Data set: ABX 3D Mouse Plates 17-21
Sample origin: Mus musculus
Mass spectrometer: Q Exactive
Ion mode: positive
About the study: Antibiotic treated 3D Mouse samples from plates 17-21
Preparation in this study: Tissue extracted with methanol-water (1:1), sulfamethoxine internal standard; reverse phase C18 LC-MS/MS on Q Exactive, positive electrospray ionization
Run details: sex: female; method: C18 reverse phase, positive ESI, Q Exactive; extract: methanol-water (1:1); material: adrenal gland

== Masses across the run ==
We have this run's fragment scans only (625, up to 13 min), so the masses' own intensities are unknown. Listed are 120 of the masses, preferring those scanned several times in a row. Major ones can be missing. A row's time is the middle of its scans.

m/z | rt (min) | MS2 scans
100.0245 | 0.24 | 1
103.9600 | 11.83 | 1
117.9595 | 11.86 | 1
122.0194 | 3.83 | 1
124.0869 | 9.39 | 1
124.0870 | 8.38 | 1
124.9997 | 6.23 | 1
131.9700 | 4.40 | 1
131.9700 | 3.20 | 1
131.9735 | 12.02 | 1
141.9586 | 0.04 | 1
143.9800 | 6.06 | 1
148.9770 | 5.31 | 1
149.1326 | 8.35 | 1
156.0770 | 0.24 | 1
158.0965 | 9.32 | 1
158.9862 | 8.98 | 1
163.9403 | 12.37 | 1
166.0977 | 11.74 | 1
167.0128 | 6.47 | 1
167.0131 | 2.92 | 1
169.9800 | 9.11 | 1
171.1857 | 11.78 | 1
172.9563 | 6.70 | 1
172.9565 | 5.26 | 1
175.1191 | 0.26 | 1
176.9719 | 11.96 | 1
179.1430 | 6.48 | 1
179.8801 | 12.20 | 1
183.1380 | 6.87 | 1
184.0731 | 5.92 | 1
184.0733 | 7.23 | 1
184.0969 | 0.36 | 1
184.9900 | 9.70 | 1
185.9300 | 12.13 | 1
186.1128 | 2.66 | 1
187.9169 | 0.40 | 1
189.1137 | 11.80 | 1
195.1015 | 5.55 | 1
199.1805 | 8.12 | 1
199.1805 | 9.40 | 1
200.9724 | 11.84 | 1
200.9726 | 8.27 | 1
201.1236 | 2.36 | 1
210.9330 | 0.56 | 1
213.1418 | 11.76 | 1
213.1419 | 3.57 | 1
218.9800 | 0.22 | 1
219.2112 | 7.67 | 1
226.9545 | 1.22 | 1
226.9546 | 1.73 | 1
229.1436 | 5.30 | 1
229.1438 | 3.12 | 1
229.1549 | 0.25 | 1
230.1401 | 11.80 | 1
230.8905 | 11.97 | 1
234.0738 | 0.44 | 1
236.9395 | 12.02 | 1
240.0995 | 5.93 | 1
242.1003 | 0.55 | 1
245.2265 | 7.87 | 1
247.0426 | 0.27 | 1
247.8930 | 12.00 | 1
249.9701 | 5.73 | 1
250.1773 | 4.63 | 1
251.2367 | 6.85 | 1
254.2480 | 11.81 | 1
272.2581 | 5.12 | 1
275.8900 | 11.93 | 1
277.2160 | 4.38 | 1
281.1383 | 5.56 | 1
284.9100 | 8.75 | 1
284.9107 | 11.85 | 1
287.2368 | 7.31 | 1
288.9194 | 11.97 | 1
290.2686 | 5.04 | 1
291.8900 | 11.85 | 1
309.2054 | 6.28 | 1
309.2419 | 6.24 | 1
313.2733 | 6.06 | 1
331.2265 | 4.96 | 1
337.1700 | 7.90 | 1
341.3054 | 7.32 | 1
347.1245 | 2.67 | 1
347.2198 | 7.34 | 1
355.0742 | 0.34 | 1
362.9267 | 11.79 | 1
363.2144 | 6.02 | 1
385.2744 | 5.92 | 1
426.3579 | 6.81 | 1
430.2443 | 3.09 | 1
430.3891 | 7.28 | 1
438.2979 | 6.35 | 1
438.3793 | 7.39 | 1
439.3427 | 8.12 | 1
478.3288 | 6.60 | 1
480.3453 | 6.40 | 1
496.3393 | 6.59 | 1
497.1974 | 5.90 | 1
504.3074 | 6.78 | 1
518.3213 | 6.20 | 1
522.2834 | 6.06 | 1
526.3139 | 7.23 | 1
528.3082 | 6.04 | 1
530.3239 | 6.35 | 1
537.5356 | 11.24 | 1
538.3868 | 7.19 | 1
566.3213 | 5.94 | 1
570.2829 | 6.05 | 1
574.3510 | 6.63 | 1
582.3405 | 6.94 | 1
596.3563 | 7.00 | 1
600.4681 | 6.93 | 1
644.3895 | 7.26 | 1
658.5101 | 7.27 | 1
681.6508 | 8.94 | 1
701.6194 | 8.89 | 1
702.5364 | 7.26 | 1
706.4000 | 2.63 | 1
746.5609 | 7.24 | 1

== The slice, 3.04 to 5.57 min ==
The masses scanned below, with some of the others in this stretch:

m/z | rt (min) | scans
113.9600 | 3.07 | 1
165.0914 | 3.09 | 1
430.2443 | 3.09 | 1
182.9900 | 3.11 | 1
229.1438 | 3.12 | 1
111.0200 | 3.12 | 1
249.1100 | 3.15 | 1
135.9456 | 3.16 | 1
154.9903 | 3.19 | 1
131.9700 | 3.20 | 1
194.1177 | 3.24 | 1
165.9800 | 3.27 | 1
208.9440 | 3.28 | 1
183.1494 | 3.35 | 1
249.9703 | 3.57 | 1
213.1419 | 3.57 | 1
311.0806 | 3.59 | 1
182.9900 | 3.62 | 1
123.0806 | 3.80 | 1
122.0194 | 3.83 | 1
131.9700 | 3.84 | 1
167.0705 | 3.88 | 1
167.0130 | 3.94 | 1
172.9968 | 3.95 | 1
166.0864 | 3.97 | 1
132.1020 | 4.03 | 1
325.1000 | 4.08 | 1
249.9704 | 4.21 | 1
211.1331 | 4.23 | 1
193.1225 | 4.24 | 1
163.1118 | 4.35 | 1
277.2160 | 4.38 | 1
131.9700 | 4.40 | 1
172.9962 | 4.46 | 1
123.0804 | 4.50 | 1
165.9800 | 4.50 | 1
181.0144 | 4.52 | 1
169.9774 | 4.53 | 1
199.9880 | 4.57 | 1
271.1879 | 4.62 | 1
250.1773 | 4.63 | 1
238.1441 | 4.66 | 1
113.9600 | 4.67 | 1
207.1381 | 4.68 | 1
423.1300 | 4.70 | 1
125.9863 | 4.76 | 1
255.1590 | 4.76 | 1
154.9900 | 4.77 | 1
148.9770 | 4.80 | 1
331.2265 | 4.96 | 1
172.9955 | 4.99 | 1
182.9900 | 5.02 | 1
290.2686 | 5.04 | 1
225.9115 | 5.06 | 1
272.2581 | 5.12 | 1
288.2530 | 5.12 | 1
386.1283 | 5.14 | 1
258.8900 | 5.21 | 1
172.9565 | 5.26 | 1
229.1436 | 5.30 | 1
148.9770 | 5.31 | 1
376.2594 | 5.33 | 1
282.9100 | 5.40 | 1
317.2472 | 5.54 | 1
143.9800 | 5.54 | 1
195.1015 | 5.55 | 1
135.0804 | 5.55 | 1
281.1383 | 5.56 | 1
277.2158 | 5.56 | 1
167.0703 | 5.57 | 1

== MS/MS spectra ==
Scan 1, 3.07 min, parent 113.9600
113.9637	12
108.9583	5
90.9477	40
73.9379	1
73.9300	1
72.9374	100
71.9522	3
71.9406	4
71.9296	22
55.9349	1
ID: Reads as inorganic or metal-containing ion.

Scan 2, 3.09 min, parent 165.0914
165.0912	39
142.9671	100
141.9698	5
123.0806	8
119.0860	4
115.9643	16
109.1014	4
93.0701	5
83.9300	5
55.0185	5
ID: Ion formula C10H13O2+; adduct and structure open. May be an in-source fragment. Some main peaks are unassigned, so the spectrum may be mixed.

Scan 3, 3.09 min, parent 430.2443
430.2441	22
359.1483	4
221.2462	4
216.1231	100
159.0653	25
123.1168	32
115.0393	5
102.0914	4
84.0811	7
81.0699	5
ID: [M+H]+ of C21H35NO8, probably COC(=O)CCC(=O)OCCN1C(C)(C)CC(OC(=O)CCC(=O)OC)CC1(C)C. Likely class: Carboxylic acids and derivatives.
Chance of each structure for C21H35NO8 [M+H]+:
  COC(=O)CCC(=O)OCCN1C(C)(C)CC(OC(=O)CCC(=O)OC)CC1(C)C: 77%
  not listed: 23%
Peak formulas, by exact mass:
  m/z 81.0699 C6H9+
  m/z 84.0811 C5H10N+ tetrahydropyridinium (piperidine type)
  m/z 115.0393 C5H7O3+
  m/z 123.1168 C9H15+
  m/z 159.0653 C7H11O4+
  m/z 216.1231 C10H18NO4+
  m/z 430.2441 C21H36NO8+ (precursor)

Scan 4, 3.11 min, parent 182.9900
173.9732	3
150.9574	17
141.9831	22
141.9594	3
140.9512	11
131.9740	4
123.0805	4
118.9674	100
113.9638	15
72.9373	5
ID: Reads as inorganic or metal-containing ion.

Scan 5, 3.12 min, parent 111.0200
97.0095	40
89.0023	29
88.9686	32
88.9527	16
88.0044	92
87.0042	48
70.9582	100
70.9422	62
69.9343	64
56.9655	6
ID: Reads as inorganic or metal-containing ion. A better scan would help confirm this.

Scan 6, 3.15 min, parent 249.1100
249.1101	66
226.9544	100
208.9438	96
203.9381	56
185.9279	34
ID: Reads as inorganic or metal-containing ion.

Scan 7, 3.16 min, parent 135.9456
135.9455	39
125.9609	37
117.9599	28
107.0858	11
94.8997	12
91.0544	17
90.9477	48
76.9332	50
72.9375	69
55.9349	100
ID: Reads as inorganic or metal-containing ion.

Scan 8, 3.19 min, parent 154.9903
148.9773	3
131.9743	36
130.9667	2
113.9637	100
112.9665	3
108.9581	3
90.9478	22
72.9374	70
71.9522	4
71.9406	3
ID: Reads as inorganic or metal-containing ion.

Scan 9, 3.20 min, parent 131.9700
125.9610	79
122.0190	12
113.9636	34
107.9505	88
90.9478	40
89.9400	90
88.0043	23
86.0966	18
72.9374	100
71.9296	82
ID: Reads as inorganic or metal-containing ion.

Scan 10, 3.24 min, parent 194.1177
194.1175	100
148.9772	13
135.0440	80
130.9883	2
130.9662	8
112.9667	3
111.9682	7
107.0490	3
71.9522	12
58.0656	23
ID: Tentatively (4-carboxyphenyl)methyl-trimethylazanium, C[N+](C)(C)Cc1ccc(C(=O)O)cc1 (C11H16NO2, [M]+).
Chance of each structure for C11H16NO2 [M]+:
  (4-carboxyphenyl)methyl-trimethylazanium, C[N+](C)(C)Cc1ccc(C(=O)O)cc1: 53%
  not listed: 47%
Peak formulas, by exact mass:
  m/z 58.0656 C3H8N+ (C8H8O2 lost)
  m/z 135.0440 C8H7O2+ (C3H9N lost)
  m/z 194.1175 C11H16NO2+ (precursor)

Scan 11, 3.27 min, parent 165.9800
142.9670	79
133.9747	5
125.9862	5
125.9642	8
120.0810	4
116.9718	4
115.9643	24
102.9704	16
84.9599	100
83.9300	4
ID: Reads as inorganic or metal-containing ion.

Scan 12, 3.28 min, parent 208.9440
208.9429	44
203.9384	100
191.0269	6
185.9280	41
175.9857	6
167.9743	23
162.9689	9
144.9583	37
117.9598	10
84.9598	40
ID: Reads as inorganic or metal-containing ion.

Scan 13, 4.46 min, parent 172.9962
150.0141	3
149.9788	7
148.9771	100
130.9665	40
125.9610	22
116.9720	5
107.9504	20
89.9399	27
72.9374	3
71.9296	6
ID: Reads as inorganic or metal-containing ion.

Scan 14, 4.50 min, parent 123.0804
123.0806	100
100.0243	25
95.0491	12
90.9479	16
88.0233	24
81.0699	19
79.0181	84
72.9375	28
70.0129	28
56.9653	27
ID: Ion C8H11O+, likely [M+H]+ of C8H10O; structure open.

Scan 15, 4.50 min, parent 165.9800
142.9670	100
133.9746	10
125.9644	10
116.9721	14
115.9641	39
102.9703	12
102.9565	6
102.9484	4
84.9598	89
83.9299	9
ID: Reads as inorganic or metal-containing ion.

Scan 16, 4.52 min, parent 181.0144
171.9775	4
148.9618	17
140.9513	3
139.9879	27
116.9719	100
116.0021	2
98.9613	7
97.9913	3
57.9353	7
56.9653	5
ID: Reads as inorganic or metal-containing ion.

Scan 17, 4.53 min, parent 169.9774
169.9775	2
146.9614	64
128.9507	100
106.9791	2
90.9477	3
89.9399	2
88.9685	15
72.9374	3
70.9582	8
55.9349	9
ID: Reads as inorganic or metal-containing ion.

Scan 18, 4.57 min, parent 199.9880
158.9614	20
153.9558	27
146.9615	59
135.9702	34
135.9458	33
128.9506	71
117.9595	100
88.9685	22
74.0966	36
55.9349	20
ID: Reads as inorganic or metal-containing ion.

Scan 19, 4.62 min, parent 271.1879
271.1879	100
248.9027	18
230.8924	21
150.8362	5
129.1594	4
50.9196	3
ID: Reads as inorganic or metal-containing ion. A better scan would help confirm this.

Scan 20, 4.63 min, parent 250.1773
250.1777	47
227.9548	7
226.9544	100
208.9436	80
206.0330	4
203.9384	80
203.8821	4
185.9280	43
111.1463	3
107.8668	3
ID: Reads as inorganic or metal-containing ion.

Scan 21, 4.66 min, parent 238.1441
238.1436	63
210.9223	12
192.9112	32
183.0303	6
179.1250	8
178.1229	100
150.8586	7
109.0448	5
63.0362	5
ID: Ion formula probably C13H20NO3+.
Peak formulas, by exact mass:
  m/z 178.1229 C11H16NO+ (C2H4O2 lost)
  m/z 238.1436 C13H20NO3+ (precursor)

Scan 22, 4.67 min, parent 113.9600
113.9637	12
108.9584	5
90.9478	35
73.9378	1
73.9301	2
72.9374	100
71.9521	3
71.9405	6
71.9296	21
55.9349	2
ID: Reads as inorganic or metal-containing ion.

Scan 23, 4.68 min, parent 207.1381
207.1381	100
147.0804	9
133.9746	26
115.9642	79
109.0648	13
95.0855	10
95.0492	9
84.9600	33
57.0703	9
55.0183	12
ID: Ion formula probably C13H19O2+. Some main peaks are unassigned, so the spectrum may be mixed.

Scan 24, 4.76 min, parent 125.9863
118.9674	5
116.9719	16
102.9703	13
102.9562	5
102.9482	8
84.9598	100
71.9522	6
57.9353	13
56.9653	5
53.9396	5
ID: Reads as inorganic or metal-containing ion.

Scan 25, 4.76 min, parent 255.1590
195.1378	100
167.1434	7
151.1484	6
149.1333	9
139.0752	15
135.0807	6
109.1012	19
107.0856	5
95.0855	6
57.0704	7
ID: Ion C14H23O4+, likely [M+H]+ of C14H22O4; structure open.
Peak formulas, by exact mass:
  m/z 57.0704 C4H9+ (C10H14O4 lost)
  m/z 95.0855 C7H11+ (C7H12O4 lost)
  m/z 107.0856 C8H11+ (C6H12O4 lost)
  m/z 109.1012 C8H13+ (C6H10O4 lost)
  m/z 135.0807 C9H11O+ (C5H12O3 lost)
  m/z 139.0752 C8H11O2+ (C6H12O2 lost)
  m/z 149.1333 C11H17+ (C3H6O4 lost)
  m/z 151.1484 C11H19+ (C3H4O4 lost)
  m/z 167.1434 C11H19O+ (C3H4O3 lost)
  m/z 195.1378 C12H19O2+ (C2H4O2 lost)

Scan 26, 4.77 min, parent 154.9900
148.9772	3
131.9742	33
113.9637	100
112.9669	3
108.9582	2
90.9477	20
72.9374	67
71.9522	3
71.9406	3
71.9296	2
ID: Reads as inorganic or metal-containing ion.

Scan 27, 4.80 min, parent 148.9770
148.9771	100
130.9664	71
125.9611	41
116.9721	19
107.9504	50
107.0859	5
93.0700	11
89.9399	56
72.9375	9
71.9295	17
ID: Reads as inorganic or metal-containing ion.

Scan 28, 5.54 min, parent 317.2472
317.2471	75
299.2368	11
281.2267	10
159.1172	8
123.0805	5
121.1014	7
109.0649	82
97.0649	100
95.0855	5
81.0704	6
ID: Level 3: related to the [M+H]+ ion of a known compound, CC=C1C(=O)CC2C3CC=C4CC(=O)CCC4(C)C3CCC12C, with +H4 (+4.0313 Da). So [M+H]+ of C21H32O2. Most simply four more hydrogens, position undetermined. The formula is firmer than the structure.
Peak formulas, by exact mass:
  m/z 81.0704 C6H9+
  m/z 95.0855 C7H11+
  m/z 97.0649 C6H9O+
  m/z 109.0649 C7H9O+
  m/z 121.1014 C9H13+ (C12H20O2 lost)
  m/z 123.0805 C8H11O+ (C13H22O lost)
  m/z 159.1172 C12H15+ (C9H18O2 lost)
  m/z 281.2267 C21H29+ (2 H2O lost)
  m/z 299.2368 C21H31O+ (H2O lost)
  m/z 317.2471 C21H33O2+ (precursor)

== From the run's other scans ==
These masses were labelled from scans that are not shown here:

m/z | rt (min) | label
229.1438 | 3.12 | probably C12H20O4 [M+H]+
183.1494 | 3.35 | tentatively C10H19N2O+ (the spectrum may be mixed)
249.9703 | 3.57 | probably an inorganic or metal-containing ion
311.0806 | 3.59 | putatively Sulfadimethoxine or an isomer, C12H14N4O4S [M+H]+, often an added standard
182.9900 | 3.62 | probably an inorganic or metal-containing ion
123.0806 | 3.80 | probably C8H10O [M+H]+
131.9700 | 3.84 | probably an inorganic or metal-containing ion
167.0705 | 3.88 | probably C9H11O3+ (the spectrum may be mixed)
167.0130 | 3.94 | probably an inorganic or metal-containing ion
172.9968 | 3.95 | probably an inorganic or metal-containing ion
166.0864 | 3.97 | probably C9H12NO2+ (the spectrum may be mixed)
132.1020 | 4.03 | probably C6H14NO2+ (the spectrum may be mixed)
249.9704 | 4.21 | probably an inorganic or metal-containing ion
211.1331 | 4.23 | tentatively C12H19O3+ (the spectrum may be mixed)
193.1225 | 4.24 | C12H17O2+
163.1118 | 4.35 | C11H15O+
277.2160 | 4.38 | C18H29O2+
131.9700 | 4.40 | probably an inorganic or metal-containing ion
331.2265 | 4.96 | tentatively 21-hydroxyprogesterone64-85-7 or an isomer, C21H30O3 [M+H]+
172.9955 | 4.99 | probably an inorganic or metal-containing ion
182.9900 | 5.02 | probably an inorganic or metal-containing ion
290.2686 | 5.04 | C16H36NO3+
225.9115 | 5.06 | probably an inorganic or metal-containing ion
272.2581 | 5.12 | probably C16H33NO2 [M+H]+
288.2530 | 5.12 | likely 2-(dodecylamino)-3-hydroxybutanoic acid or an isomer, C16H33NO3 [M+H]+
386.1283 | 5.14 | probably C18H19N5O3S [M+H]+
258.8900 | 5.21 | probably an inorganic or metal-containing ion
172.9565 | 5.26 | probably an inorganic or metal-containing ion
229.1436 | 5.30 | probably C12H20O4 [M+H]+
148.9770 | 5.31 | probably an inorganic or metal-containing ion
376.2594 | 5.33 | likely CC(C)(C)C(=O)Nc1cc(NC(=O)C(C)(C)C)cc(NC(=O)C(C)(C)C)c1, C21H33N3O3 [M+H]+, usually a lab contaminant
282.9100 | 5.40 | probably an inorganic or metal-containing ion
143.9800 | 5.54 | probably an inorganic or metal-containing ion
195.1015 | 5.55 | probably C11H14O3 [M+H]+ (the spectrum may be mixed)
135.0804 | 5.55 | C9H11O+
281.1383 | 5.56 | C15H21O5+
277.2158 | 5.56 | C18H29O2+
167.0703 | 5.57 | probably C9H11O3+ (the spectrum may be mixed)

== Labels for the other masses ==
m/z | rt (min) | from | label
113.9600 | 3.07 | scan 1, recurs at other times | probably an inorganic or metal-containing ion (perhaps background, or a peak's tail)
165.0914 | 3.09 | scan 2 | probably C10H13O2+ (the spectrum may be mixed)
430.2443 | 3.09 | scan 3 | likely COC(=O)CCC(=O)OCCN1C(C)(C)CC(OC(=O)CCC(=O)OC)CC1(C)C, C21H35NO8 [M+H]+, usually a lab contaminant
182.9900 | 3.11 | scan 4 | probably an inorganic or metal-containing ion
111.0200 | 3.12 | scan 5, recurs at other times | probably an inorganic or metal-containing ion (perhaps background, or a peak's tail)
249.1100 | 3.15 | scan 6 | probably an inorganic or metal-containing ion
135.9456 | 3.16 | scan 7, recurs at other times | probably an inorganic or metal-containing ion (perhaps background, or a peak's tail)
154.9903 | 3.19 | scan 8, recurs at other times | probably an inorganic or metal-containing ion (perhaps background, or a peak's tail)
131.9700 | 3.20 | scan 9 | probably an inorganic or metal-containing ion
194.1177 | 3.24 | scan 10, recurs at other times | tentatively (4-carboxyphenyl)methyl-trimethylazanium, C11H16NO2 [M]+, usually a lab contaminant (perhaps background, or a peak's tail)
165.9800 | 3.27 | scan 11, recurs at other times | probably an inorganic or metal-containing ion (perhaps background, or a peak's tail)
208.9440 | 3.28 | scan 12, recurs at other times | probably an inorganic or metal-containing ion (perhaps background, or a peak's tail)
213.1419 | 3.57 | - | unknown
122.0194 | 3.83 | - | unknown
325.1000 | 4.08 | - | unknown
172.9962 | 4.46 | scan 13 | probably an inorganic or metal-containing ion
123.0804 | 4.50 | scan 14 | probably C8H10O [M+H]+
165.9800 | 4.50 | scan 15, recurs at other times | probably an inorganic or metal-containing ion (perhaps background, or a peak's tail)
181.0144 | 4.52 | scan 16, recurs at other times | probably an inorganic or metal-containing ion (perhaps background, or a peak's tail)
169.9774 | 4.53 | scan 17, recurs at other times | probably an inorganic or metal-containing ion (perhaps background, or a peak's tail)
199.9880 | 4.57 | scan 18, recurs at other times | probably an inorganic or metal-containing ion (perhaps background, or a peak's tail)
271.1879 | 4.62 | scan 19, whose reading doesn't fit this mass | unknown
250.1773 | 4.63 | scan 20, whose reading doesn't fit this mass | unknown
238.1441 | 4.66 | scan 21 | tentatively C13H20NO3+
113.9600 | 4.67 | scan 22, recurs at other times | probably an inorganic or metal-containing ion (perhaps background, or a peak's tail)
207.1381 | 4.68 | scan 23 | tentatively C13H19O2+ (the spectrum may be mixed)
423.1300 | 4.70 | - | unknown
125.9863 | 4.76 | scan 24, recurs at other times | probably an inorganic or metal-containing ion (perhaps background, or a peak's tail)
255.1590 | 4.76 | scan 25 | probably C14H22O4 [M+H]+
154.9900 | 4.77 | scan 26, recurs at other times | probably an inorganic or metal-containing ion (perhaps background, or a peak's tail)
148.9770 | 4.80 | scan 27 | probably an inorganic or metal-containing ion
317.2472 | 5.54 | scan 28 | probably C21H32O2 [M+H]+